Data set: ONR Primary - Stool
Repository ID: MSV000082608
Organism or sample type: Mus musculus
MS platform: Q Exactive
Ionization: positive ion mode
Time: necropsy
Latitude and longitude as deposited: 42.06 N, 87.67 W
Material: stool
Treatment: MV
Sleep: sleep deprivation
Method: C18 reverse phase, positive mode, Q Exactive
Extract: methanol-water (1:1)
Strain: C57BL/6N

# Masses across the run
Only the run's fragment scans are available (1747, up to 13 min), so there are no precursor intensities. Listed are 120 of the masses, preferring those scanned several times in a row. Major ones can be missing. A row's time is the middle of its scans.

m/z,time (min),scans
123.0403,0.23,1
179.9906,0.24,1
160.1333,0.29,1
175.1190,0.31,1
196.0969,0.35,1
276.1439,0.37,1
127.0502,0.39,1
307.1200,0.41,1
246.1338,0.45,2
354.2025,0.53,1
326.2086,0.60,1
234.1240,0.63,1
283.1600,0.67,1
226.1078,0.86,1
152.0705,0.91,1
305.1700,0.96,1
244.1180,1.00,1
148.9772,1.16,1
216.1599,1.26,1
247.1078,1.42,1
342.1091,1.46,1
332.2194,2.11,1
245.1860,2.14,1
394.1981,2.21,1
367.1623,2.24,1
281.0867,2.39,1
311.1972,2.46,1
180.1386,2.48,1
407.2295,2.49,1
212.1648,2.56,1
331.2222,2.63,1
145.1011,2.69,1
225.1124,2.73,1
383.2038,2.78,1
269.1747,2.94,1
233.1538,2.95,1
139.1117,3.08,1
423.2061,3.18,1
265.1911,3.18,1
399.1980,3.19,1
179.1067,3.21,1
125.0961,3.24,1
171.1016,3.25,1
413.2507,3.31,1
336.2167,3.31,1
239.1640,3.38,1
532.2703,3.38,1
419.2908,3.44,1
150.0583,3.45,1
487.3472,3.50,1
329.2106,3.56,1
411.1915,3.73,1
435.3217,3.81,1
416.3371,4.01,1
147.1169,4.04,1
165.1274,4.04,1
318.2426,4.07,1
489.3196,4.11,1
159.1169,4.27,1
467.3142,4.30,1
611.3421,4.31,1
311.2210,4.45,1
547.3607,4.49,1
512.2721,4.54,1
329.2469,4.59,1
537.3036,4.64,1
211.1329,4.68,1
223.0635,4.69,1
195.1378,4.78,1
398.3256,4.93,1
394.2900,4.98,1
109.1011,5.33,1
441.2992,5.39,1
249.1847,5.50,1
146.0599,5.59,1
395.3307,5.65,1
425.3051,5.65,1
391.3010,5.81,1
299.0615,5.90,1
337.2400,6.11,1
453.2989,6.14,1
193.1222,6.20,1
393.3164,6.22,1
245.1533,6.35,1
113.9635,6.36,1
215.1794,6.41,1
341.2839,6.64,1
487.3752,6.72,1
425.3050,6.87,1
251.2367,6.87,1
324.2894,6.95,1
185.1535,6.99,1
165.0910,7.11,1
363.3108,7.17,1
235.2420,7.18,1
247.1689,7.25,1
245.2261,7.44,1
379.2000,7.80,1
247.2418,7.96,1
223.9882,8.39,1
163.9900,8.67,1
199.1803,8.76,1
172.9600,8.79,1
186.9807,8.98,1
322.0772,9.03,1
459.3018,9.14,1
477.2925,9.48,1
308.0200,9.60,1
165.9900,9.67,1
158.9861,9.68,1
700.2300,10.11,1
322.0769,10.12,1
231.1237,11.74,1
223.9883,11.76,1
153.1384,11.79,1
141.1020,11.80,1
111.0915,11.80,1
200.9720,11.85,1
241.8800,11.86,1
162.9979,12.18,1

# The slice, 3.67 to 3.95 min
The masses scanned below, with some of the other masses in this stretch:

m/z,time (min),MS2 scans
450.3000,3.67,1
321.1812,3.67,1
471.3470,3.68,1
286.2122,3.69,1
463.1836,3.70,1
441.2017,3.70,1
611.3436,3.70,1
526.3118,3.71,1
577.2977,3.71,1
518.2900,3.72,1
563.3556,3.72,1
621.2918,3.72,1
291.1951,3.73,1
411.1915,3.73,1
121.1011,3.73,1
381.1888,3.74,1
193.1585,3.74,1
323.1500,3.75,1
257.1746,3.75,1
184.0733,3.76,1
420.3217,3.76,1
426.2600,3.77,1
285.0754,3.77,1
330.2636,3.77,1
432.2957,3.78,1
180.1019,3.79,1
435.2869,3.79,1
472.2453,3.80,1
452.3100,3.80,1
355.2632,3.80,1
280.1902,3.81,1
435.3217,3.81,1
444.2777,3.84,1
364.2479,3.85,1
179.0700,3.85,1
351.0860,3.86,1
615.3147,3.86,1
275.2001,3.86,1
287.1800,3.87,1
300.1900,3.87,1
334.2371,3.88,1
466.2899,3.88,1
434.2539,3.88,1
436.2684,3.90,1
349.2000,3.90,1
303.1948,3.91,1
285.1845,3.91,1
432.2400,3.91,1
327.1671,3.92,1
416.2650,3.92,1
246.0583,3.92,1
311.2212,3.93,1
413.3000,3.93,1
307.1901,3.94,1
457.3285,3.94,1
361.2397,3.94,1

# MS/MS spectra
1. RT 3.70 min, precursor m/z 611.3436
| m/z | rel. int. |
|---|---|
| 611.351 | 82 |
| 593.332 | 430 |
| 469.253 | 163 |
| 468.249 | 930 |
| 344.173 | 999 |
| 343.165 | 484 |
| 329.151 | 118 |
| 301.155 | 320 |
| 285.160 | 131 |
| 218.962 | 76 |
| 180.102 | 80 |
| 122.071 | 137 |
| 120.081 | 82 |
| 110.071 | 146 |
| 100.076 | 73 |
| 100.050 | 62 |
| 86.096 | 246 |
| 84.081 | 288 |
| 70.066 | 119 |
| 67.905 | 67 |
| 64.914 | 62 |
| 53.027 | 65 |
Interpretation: C33H47N4O7+; most likely C33H46N4O7 as [M+H]+. No structure assigned. Class: Tetrapyrroles and derivatives.
Peaks: 70.066: C4H8N+ | 84.081: C5H10N+ | 86.096: C5H12N+ | 100.050: C3H6N3O+ | 100.076: C5H10NO+ | 110.071: C5H8N3+ | 120.081: C8H10N+ | 122.071: C6H8N3+ | 180.102: C10H14NO2+ | 285.160: C17H21N2O2+ | 301.155: C17H21N2O3+ | 329.151: C18H21N2O4+ | 343.165: C19H23N2O4+ | 344.173: C19H24N2O4+• | 468.249: C26H34N3O5+ (C7H13NO2 lost) | 593.332: C33H45N4O6+ (H2O lost) | 611.351: C33H47N4O7+ (precursor)

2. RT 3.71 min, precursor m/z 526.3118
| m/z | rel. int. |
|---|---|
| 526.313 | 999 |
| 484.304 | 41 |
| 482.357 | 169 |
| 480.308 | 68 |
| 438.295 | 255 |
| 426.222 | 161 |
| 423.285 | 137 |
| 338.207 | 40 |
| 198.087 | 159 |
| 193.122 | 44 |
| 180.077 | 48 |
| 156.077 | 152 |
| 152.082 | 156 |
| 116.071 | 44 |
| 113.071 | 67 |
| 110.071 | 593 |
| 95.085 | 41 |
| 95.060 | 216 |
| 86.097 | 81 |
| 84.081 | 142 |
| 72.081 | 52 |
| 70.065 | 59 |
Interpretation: C26H44N3O8+; most likely C26H43N3O8 as [M+H]+. No structure assigned.
Peaks: 70.065: C4H8N+ | 72.081: C4H10N+ | 84.081: C5H10N+ | 86.097: C5H12N+ | 95.060: C5H7N2+ | 95.085: C7H11+ | 110.071: C5H8N3+ | 113.071: C5H9N2O+ | 116.071: C5H10NO2+ | 152.082: C7H10N3O+ | 156.077: C6H10N3O2+ | 180.077: C8H10N3O2+ | 193.122: C12H17O2+ | 198.087: C8H12N3O3+ | 338.207: C17H28N3O4+ (C9H16O4 lost) | 423.285: C23H39N2O5+ (C3H5NO3 lost) | 426.222: C20H32N3O7+ (C6H12O lost) | 438.295: C23H40N3O5+ (C3H4O3 lost) | 480.308: C25H42N3O6+ (CH2O2 lost) | 526.313: C26H44N3O8+ (precursor)

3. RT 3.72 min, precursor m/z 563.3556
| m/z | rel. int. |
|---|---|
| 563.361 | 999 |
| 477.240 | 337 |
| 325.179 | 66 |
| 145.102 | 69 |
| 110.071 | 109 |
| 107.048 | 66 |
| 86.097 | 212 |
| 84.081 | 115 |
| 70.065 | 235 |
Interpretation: Small ions: 145.102 C11H13+, 110.071 C5H8N3+, 86.097 C5H12N+, 84.081 C5H10N+, 70.065 C4H8N+.

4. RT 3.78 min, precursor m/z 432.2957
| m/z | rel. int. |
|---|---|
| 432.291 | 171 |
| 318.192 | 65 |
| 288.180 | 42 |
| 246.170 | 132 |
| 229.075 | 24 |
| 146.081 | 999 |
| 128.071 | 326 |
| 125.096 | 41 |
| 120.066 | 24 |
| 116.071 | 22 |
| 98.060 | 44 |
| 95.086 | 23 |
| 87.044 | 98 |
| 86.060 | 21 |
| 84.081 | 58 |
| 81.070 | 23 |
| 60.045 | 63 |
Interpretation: Tentative composition C22H42NO7+. This scan alone may not settle the call.
Peaks: 60.045: C2H6NO+ | 84.081: C5H10N+ | 87.044: C4H7O2+ | 98.060: C5H8NO+ | 125.096: C8H13O+ | 128.071: C6H10NO2+ | 146.081: C6H12NO3+ | 246.170: C12H24NO4+ (C10H18O3 lost) | 288.180: C14H26NO5+ (C8H16O2 lost) | 318.192: C15H28NO6+ (C7H14O lost) | 432.291: C22H42NO7+ (precursor)

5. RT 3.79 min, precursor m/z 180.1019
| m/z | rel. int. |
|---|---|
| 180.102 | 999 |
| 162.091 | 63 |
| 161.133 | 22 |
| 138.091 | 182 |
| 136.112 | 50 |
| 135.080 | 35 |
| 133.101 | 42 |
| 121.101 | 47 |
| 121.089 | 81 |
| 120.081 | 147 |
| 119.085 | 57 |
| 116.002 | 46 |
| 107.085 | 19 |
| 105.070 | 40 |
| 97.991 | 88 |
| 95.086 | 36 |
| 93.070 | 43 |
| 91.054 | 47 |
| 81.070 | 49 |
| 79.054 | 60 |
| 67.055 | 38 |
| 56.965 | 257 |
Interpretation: Ion formula C10H14NO2+; adduct and structure open.
Peaks: 67.055: C5H7+ (C5H7NO2 lost) | 79.054: C6H7+ (C4H7NO2 lost) | 81.070: C6H9+ (C4H5NO2 lost) | 91.054: C7H7+ (C3H7NO2 lost) | 93.070: C7H9+ (C3H5NO2 lost) | 95.086: C7H11+ (C3H3NO2 lost) | 105.070: C8H9+ (C2H5NO2 lost) | 107.085: C8H11+ (C2H3NO2 lost) | 119.085: C9H11+ (CH3NO2 lost) | 120.081: C8H10N+ (C2H4O2 lost) | 121.089: C8H11N+• | 121.101: C9H13+ (CHNO2 lost) | 135.080: C9H11O+ (CH3NO lost) | 136.112: C9H14N+ (CO2 lost) | 138.091: C8H12NO+ (C2H2O lost) | 162.091: C10H12NO+ (H2O lost) | 180.102: C10H14NO2+ (precursor)

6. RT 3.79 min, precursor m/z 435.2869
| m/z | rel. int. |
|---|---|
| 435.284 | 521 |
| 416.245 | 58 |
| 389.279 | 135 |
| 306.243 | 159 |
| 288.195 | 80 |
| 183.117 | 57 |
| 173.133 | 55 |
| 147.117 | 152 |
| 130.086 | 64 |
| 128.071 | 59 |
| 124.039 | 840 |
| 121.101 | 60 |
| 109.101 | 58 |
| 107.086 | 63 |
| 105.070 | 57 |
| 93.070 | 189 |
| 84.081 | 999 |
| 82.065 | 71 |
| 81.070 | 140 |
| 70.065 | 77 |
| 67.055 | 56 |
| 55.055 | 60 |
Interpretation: Tentative composition C24H39N2O5+. This scan alone may not settle the call.
Peaks: 55.055: C4H7+ | 67.055: C5H7+ | 70.065: C4H8N+ | 81.070: C6H9+ | 82.065: C5H8N+ | 84.081: C5H10N+ | 93.070: C7H9+ | 105.070: C8H9+ | 107.086: C8H11+ | 109.101: C8H13+ | 121.101: C9H13+ | 124.039: C6H6NO2+ | 128.071: C6H10NO2+ | 130.086: C6H12NO2+ | 147.117: C11H15+ | 173.133: C13H17+ | 183.117: C14H15+ | 288.195: C18H26NO2+ (C6H13NO3 lost) | 306.243: C19H32NO2+ (C5H7NO3 lost) | 389.279: C23H37N2O3+ (CH2O2 lost) | 435.284: C24H39N2O5+ (precursor)

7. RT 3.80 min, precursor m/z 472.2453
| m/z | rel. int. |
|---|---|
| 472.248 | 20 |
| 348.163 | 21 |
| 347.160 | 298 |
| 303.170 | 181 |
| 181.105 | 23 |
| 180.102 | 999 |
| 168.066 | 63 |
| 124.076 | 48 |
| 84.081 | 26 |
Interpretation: Tentative composition C25H34N3O6+. This ion alone may not settle the call.
Peaks: 124.076: C7H10NO+ | 168.066: C8H10NO3+ | 180.102: C10H14NO2+ | 303.170: C17H23N2O3+ (C8H11NO3 lost) | 347.160: C18H23N2O5+ (C7H11NO lost) | 472.248: C25H34N3O6+ (precursor)

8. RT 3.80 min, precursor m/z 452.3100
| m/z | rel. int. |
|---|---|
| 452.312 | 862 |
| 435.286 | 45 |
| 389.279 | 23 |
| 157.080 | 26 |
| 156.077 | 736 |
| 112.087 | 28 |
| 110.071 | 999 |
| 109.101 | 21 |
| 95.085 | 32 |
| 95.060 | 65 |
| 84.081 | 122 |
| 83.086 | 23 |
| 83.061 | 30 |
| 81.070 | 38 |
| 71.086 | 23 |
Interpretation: Ranked ion formulas (unconfirmed): C24H42N3O5+ 0.79. If right, neutral C24H41N3O5, [M+H]+. If C24H42N3O5+: assigned ions: 435.286 C24H39N2O5+, 156.077 C6H10N3O2+, 110.071 C5H8N3+, 95.060 C5H7N2+, 84.081 C5H10N+.

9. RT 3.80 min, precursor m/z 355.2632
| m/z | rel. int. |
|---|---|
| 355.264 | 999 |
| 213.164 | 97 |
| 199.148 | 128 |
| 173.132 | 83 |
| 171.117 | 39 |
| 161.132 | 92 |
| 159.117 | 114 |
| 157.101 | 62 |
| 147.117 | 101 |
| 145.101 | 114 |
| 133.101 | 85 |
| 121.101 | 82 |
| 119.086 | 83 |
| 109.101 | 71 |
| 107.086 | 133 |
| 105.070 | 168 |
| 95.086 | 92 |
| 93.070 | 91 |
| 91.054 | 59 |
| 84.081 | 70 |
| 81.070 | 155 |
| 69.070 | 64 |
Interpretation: Small ions: 173.132 C13H17+, 171.117 C13H15+, 161.132 C12H17+, 159.117 C12H15+, 157.101 C12H13+, 147.117 C11H15+, 145.101 C11H13+, 133.101 C10H13+, 121.101 C9H13+, 119.086 C9H11+, 109.101 C8H13+, 107.086 C8H11+, 105.070 C8H9+, 95.086 C7H11+, 93.070 C7H9+, 91.054 C7H7+, 84.081 C5H10N+, 81.070 C6H9+, 69.070 C5H9+.

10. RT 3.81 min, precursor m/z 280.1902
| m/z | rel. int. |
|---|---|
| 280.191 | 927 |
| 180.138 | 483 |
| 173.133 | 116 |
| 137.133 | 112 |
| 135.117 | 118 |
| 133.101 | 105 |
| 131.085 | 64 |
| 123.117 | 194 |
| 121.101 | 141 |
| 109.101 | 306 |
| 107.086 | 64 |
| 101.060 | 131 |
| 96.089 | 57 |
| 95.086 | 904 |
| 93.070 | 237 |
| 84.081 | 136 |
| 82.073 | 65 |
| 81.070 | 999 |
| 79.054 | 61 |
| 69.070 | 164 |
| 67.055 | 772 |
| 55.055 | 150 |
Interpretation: Tentative composition C16H26NO3+. This scan alone may not settle the call.
Peaks: 55.055: C4H7+ | 67.055: C5H7+ | 69.070: C5H9+ | 79.054: C6H7+ | 81.070: C6H9+ (C10H17NO3 lost) | 84.081: C5H10N+ (C11H16O3 lost) | 93.070: C7H9+ (C9H17NO3 lost) | 95.086: C7H11+ (C9H15NO3 lost) | 101.060: C5H9O2+ (C11H17NO lost) | 107.086: C8H11+ (C8H15NO3 lost) | 109.101: C8H13+ (C8H13NO3 lost) | 121.101: C9H13+ (C7H13NO3 lost) | 123.117: C9H15+ (C7H11NO3 lost) | 131.085: C10H11+ (C6H15NO3 lost) | 133.101: C10H13+ (C6H13NO3 lost) | 135.117: C10H15+ (C6H11NO3 lost) | 137.133: C10H17+ (C6H9NO3 lost) | 173.133: C13H17+ (C3H9NO3 lost) | 180.138: C11H18NO+ (C5H8O2 lost) | 280.191: C16H26NO3+ (precursor)

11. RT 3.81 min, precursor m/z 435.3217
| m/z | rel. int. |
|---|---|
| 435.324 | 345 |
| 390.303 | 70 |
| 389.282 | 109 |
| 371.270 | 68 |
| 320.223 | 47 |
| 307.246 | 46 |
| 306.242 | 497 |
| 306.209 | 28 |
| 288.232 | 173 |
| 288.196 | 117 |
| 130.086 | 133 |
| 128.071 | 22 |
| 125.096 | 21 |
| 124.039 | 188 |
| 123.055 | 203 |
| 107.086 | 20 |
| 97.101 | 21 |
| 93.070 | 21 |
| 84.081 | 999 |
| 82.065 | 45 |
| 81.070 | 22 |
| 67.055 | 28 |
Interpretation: Tentative composition C25H43N2O4+.
Peaks: 82.065: C5H8N+ | 84.081: C5H10N+ | 123.055: C6H7N2O+ | 124.039: C6H6NO2+ | 130.086: C6H12NO2+ | 288.196: C18H26NO2+ (C7H17NO2 lost) | 288.232: C19H30NO+ (C6H13NO3 lost) | 306.242: C19H32NO2+ (C6H11NO2 lost) | 320.223: C19H30NO3+ (C6H13NO lost) | 371.270: C23H35N2O2+ | 435.324: C25H43N2O4+ (precursor)

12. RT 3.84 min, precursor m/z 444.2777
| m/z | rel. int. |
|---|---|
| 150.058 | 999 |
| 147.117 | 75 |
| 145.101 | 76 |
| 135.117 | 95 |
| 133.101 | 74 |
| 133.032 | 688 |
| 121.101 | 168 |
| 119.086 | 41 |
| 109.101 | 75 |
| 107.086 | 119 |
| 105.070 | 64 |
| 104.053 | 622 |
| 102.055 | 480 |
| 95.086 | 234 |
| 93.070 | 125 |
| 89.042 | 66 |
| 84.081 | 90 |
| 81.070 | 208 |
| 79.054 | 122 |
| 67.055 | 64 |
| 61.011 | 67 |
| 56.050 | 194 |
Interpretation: Ranked ion formulas (unconfirmed): C23H42NO5S+ 0.88. If C23H42NO5S+: fragment formulas: 150.058 C5H12NO2S+, 147.117 C11H15+, 145.101 C11H13+, 135.117 C10H15+, 133.101 C10H13+, 133.032 C5H9O2S+, 121.101 C9H13+, 119.086 C9H11+, 109.101 C8H13+, 107.086 C8H11+, 105.070 C8H9+, 104.053 C4H10NS+, 102.055 C4H8NO2+, 95.086 C7H11+, 93.070 C7H9+, 89.042 C4H9S+, 84.081 C5H10N+, 81.070 C6H9+, 79.054 C6H7+, 67.055 C5H7+, 61.011 C2H5S+, 56.050 C3H6N+.

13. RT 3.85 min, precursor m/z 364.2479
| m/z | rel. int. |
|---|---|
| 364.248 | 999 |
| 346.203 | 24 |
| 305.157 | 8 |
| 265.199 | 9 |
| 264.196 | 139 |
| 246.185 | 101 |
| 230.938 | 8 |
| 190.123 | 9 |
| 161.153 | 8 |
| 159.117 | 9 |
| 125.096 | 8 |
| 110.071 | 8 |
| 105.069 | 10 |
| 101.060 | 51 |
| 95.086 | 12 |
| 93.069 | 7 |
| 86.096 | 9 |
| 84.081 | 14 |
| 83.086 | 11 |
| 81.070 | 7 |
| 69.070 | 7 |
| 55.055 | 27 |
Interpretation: C21H34NO4+; most likely C21H33NO4 as [M+H]+. No structure assigned.
Peaks: 55.055: C4H7+ | 69.070: C5H9+ | 81.070: C6H9+ | 83.086: C6H11+ | 84.081: C5H10N+ | 86.096: C5H12N+ | 93.069: C7H9+ | 95.086: C7H11+ | 101.060: C5H9O2+ | 105.069: C8H9+ | 125.096: C8H13O+ | 159.117: C12H15+ | 161.153: C9H21O2+ | 190.123: C12H16NO+ (C9H18O3 lost) | 246.185: C16H24NO+ (C5H10O3 lost) | 264.196: C16H26NO2+ (C5H8O2 lost) | 364.248: C21H34NO4+ (precursor)

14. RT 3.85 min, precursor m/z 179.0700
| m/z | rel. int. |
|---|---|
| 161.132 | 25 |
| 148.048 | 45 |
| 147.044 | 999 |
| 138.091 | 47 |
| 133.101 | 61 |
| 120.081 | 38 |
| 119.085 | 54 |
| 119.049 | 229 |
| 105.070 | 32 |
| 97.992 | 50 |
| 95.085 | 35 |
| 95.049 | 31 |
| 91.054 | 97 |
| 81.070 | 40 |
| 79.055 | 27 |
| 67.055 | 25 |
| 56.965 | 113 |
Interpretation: [M+H]+ of C10H10O3; best candidate, uncertain: Methyl 4-hydroxycinnamate, COC(=O)C=Cc1ccc(O)cc1. Class: Cinnamic acids and derivatives.
Structure candidates for C10H10O3 [M+H]+, most likely first: Methyl 4-hydroxycinnamate, COC(=O)C=Cc1ccc(O)cc1, p=0.64 | methyl (2E)-3-(3-hydroxyphenyl)acrylate, COC(=O)C=Cc1cccc(O)c1, p=0.04 | other, p=0.32
Peaks: 81.070: C6H9+ (C4H2O3 lost) | 91.054: C7H7+ (C3H4O3 lost) | 119.049: C8H7O+ (C2H4O2 lost) | 147.044: C9H7O2+ (CH4O lost)

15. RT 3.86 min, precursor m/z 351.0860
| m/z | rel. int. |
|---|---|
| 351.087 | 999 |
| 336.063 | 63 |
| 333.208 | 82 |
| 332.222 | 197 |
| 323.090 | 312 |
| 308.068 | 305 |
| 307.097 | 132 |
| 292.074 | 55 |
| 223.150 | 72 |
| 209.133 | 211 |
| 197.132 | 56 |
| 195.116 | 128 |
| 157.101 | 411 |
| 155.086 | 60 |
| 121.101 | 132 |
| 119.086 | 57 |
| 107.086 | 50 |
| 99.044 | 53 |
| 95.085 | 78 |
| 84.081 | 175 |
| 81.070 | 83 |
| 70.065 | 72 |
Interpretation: Losses from the precursor: CO2 to 307.097. Small ions: 157.101 C12H13+, 155.086 C12H11+, 121.101 C9H13+, 119.086 C9H11+, 107.086 C8H11+, 99.044 C5H7O2+, 95.085 C7H11+, 84.081 C5H10N+, 81.070 C6H9+, 70.065 C4H8N+.

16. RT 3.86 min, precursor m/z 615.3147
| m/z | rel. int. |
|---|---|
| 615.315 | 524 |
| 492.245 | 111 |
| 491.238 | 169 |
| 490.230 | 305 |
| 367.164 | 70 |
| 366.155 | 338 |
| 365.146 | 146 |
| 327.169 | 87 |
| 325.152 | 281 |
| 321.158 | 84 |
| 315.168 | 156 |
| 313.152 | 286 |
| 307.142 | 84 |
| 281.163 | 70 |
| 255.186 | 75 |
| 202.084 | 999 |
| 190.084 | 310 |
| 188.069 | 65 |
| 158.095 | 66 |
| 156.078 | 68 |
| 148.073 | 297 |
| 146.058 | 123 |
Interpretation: [M+Na]+ of C33H44N4O6; best candidate, uncertain: Urobilinogen, CCC1=C(C)C(Cc2[nH]c(Cc3[nH]c(CC4NC(=O)C(C)=C4CC)c(C)c3CCC(=O)O)c(CCC(=O)O)c2C)NC1=O. Class: Tetrapyrroles and derivatives.
Structure candidates for C33H44N4O6 [M+Na]+, most likely first: Urobilinogen, CCC1=C(C)C(Cc2[nH]c(Cc3[nH]c(CC4NC(=O)C(C)=C4CC)c(C)c3CCC(=O)O)c(CCC(=O)O)c2C)NC1=O, p=0.64 | CCC1=C(C)C(Cc2[nH]c(Cc3[nH]c(CC4NC(=O)C(CC)=C4C)c(C)c3CCC(=O)O)c(CCC(=O)O)c2C)NC1=O, p=0.04 | other, p=0.32
Peaks: 146.058: C7H9NNaO+ | 148.073: C7H11NNaO+ | 156.078: C9H11NNa+ | 158.095: C9H13NNa+ | 188.069: C9H11NNaO2+ | 190.084: C9H13NNaO2+ | 202.084: C10H13NNaO2+ | 255.186: C17H23N2+ | 281.163: C16H22N2NaO+ | 307.142: C17H20N2NaO2+ | 327.169: C17H24N2NaO3+ | 366.155: C19H23N2NaO4+• | 490.230: C26H33N3NaO5+ (C7H11NO lost) | 491.238: C26H34N3NaO5+• | 492.245: C26H35N3NaO5+ (C7H9NO lost) | 615.315: C33H44N4NaO6+ (precursor)

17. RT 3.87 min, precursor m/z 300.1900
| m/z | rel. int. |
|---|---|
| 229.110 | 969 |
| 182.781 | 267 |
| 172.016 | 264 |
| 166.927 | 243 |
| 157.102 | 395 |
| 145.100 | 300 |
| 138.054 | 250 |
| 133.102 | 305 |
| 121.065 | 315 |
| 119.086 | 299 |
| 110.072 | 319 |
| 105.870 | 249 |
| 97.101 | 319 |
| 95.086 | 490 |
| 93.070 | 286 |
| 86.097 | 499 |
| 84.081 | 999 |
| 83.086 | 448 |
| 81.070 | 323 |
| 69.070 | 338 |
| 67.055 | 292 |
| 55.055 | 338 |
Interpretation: Small ions: 121.065 C8H9O+, 97.101 C7H13+, 95.086 C7H11+, 93.070 C7H9+, 86.097 C5H12N+, 84.081 C5H10N+, 83.086 C6H11+, 81.070 C6H9+, 69.070 C5H9+, 67.055 C5H7+, 55.055 C4H7+.

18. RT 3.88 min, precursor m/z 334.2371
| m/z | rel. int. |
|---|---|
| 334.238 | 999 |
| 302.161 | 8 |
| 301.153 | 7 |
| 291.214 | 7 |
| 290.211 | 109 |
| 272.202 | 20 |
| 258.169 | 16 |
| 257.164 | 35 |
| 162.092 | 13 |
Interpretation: Tentative composition C20H32NO3+. This scan alone may not settle the call.
Peaks: 162.092: C10H12NO+ (C10H20O2 lost) | 272.202: C18H26NO+ (C2H6O2 lost) | 290.211: C18H28NO2+ (C2H4O lost) | 334.238: C20H32NO3+ (precursor)

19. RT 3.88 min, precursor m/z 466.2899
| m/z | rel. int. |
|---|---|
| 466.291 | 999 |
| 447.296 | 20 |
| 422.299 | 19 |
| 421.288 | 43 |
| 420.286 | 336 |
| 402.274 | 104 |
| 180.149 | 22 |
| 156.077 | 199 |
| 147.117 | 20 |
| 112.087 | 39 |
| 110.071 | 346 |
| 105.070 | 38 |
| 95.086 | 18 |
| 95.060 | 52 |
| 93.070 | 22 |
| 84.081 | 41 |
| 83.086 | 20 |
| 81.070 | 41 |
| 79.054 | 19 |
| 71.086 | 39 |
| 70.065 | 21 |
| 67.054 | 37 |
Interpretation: Tentative composition C24H40N3O6+.
Peaks: 67.054: C5H7+ | 70.065: C4H8N+ | 71.086: C5H11+ | 79.054: C6H7+ | 81.070: C6H9+ | 83.086: C6H11+ | 84.081: C5H10N+ | 93.070: C7H9+ | 95.060: C5H7N2+ | 95.086: C7H11+ | 105.070: C8H9+ | 110.071: C5H8N3+ | 112.087: C5H10N3+ | 147.117: C11H15+ | 156.077: C6H10N3O2+ | 180.149: C10H18N3+ | 402.274: C23H36N3O3+ (CH2O2 + H2O lost) | 420.286: C23H38N3O4+ (CH2O2 lost) | 466.291: C24H40N3O6+ (precursor)

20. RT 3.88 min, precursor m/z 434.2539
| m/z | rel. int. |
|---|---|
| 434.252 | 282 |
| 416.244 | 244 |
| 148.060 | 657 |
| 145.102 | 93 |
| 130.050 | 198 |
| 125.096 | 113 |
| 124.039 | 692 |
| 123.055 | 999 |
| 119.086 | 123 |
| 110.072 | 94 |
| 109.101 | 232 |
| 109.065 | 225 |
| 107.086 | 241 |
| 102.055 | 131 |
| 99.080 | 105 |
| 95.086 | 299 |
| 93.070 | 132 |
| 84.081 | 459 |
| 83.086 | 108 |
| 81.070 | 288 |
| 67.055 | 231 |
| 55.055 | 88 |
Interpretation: Losses from the precursor: H2O to 416.244. Small ions: 145.102 C11H13+, 130.050 C5H8NO3+, 125.096 C8H13O+, 124.039 C6H6NO2+, 123.055 C6H7N2O+, 119.086 C9H11+, 109.101 C8H13+, 107.086 C8H11+, 102.055 C4H8NO2+, 99.080 C6H11O+, 95.086 C7H11+, 93.070 C7H9+, 84.081 C5H10N+, 83.086 C6H11+, 81.070 C6H9+, 67.055 C5H7+, 55.055 C4H7+. Ranked ion formulas (unconfirmed): C17H36N7O4S+ 0.09.

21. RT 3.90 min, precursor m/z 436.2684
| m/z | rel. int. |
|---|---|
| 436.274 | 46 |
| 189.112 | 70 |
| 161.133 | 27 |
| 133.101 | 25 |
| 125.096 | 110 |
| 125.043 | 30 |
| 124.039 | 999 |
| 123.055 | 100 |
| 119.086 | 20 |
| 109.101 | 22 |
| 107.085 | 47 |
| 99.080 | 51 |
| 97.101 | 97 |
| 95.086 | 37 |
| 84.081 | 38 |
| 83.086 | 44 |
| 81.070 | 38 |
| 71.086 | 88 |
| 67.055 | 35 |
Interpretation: Ranked ion formulas (unconfirmed): C24H38NO6+ 0.69. If C24H38NO6+: assigned ions: 189.112 C9H17O4+, 125.096 C8H13O+, 107.085 C8H11+, 99.080 C6H11O+, 97.101 C7H13+, 83.086 C6H11+, 71.086 C5H11+.

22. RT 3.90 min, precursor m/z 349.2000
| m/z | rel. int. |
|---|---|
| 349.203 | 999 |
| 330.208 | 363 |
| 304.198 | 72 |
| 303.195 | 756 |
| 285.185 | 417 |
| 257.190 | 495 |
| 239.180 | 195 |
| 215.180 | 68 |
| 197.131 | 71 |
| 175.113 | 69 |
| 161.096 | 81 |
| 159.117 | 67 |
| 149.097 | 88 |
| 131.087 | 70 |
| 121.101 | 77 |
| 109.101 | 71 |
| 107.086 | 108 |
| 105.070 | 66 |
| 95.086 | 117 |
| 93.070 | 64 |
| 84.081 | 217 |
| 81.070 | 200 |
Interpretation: Losses from the precursor: CH2O2 to 303.195, CH2O2 + H2O to 285.185. Small ions: 159.117 C12H15+, 149.097 C10H13O+, 121.101 C9H13+, 109.101 C8H13+, 107.086 C8H11+, 105.070 C8H9+, 95.086 C7H11+, 93.070 C7H9+, 84.081 C5H10N+, 81.070 C6H9+.

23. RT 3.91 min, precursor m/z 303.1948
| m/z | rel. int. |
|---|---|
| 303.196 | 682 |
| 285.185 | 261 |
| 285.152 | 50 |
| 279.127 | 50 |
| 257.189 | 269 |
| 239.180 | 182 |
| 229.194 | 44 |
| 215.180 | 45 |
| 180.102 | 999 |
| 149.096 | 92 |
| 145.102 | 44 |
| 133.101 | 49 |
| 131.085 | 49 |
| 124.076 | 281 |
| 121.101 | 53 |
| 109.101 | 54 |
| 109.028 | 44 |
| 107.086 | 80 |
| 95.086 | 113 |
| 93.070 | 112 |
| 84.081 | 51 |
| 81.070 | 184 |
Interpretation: Ion formula C19H27O3+; adduct and structure open. This scan alone may not settle the call.

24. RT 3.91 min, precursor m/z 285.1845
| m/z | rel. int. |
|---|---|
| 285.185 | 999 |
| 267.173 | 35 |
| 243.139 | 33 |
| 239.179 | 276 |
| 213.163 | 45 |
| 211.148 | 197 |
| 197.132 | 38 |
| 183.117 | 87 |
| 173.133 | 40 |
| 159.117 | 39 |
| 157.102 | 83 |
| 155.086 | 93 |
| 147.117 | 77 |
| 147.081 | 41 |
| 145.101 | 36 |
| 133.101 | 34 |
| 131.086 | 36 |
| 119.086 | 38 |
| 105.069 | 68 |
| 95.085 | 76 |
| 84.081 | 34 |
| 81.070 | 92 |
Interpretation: Losses from the precursor: C3H6 to 243.139, CH2O2 to 239.179. Small ions: 173.133 C13H17+, 159.117 C12H15+, 157.102 C12H13+, 155.086 C12H11+, 147.117 C11H15+, 145.101 C11H13+, 133.101 C10H13+, 131.086 C10H11+, 119.086 C9H11+, 105.069 C8H9+, 95.085 C7H11+, 84.081 C5H10N+, 81.070 C6H9+.

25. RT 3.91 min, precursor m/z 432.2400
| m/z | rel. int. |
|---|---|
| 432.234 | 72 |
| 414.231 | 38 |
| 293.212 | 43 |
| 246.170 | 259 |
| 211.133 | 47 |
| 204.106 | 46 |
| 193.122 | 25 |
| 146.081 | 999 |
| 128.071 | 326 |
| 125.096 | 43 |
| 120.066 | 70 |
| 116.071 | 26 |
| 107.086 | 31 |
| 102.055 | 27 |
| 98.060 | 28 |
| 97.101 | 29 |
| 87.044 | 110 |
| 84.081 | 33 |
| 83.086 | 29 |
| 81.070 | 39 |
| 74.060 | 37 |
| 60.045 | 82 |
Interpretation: Ranked ion formulas (unconfirmed): C21H38NO6S+ 0.55. If right, neutral C21H37NO6S, [M+H]+. If C21H38NO6S+: fragments: 293.212 C18H29O3+, 246.170 C12H24NO4+, 211.133 C12H19O3+, 204.106 C9H18NO2S+, 146.081 C6H12NO3+, 128.071 C6H10NO2+, 125.096 C8H13O+, 120.066 C4H10NO3+, 87.044 C4H7O2+, 60.045 C2H6NO+.

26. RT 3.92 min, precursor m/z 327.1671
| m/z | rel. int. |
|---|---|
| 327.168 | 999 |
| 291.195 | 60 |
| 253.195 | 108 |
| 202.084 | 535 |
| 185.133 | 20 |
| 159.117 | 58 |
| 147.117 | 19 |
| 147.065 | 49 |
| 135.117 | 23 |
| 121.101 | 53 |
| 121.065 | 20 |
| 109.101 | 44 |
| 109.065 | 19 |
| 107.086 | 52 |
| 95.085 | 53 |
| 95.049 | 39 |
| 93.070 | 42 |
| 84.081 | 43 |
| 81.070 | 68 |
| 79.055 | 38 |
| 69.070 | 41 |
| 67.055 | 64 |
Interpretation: Tentative composition C17H24N2NaO3+. This scan alone may not settle the call.
Peaks: 67.055: C5H7+ | 69.070: C5H9+ | 79.055: C6H7+ | 81.070: C6H9+ | 84.081: C5H10N+ | 93.070: C7H9+ | 95.049: C6H7O+ | 95.085: C7H11+ | 107.086: C8H11+ | 109.101: C8H13+ | 121.101: C9H13+ | 135.117: C10H15+ (C7H9N2NaO3 lost) | 159.117: C12H15+ (C5H9N2NaO3 lost) | 202.084: C10H13NNaO2+ (C7H11NO lost) | 327.168: C17H24N2NaO3+ (precursor)

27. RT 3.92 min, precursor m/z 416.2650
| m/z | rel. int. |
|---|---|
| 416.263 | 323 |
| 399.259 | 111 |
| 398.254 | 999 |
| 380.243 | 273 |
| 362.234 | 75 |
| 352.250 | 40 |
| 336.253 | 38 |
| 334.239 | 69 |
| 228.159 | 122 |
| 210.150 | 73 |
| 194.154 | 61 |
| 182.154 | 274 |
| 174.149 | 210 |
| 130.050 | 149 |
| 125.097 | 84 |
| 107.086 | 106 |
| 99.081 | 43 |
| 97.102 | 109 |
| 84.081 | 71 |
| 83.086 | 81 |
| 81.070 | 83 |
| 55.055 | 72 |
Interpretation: Tentative composition C21H38NO7+.
Peaks: 55.055: C4H7+ | 81.070: C6H9+ | 83.086: C6H11+ | 84.081: C5H10N+ | 97.102: C7H13+ | 99.081: C6H11O+ | 107.086: C8H11+ | 125.097: C8H13O+ | 130.050: C5H8NO3+ | 174.149: C9H20NO2+ | 182.154: C11H20NO+ | 194.154: C12H20NO+ | 210.150: C12H20NO2+ | 228.159: C12H22NO3+ (C9H16O4 lost) | 334.239: C20H32NO3+ | 352.250: C20H34NO4+ (CH2O2 + H2O lost) | 362.234: C21H32NO4+ (3 H2O lost) | 380.243: C21H34NO5+ (2 H2O lost) | 398.254: C21H36NO6+ (H2O lost) | 416.263: C21H38NO7+ (precursor)

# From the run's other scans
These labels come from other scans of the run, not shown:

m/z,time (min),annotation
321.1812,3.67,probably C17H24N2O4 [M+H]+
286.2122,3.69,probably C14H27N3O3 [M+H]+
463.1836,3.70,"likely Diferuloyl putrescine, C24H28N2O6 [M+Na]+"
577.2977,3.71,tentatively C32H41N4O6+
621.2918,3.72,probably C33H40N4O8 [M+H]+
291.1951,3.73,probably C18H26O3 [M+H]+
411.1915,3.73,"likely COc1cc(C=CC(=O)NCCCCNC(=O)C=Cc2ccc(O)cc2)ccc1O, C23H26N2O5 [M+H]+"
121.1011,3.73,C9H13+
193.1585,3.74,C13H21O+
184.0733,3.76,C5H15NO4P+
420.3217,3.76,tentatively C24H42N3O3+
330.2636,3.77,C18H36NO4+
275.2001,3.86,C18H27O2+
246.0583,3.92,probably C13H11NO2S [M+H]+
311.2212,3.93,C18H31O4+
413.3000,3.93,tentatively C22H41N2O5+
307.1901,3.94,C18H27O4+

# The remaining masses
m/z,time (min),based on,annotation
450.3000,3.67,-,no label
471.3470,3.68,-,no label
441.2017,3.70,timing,probably [M+H]+ of the molecule that gives 463.1836 (likely Diferuloyl putrescine)
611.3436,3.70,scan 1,probably C33H46N4O7 [M+H]+
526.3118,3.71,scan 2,probably C26H43N3O8 [M+H]+
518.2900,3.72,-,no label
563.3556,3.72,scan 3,no label
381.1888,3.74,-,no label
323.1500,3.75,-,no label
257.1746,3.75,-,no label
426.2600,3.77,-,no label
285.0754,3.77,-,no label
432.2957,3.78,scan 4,tentatively C22H42NO7+
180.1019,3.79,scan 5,C10H14NO2+
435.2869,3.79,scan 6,tentatively C24H39N2O5+
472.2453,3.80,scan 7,tentatively C25H34N3O6+
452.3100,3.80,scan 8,no label
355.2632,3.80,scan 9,no label
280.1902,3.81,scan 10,tentatively C16H26NO3+
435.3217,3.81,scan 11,tentatively C25H43N2O4+
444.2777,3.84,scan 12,no label
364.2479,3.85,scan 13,probably C21H33NO4 [M+H]+
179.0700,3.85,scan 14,"tentatively Methyl 4-hydroxycinnamate, C10H10O3 [M+H]+"
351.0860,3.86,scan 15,no label
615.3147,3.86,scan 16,"tentatively Urobilinogen, C33H44N4O6 [M+Na]+"
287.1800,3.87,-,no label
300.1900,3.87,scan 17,no label
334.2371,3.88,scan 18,tentatively C20H32NO3+
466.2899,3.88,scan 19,tentatively C24H40N3O6+
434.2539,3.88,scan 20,no label
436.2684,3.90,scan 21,no label
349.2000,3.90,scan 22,no label
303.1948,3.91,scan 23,probably C19H27O3+
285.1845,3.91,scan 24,no label
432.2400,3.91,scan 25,no label
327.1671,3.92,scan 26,tentatively C17H24N2NaO3+
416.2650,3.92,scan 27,tentatively C21H38NO7+
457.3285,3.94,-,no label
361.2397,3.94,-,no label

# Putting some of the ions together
- At 3.70 min, 2 masses probably come from one molecule, likely Diferuloyl putrescine (C24H28N2O6): 463.1836 [M+Na]+ and 441.2017 [M+H]+.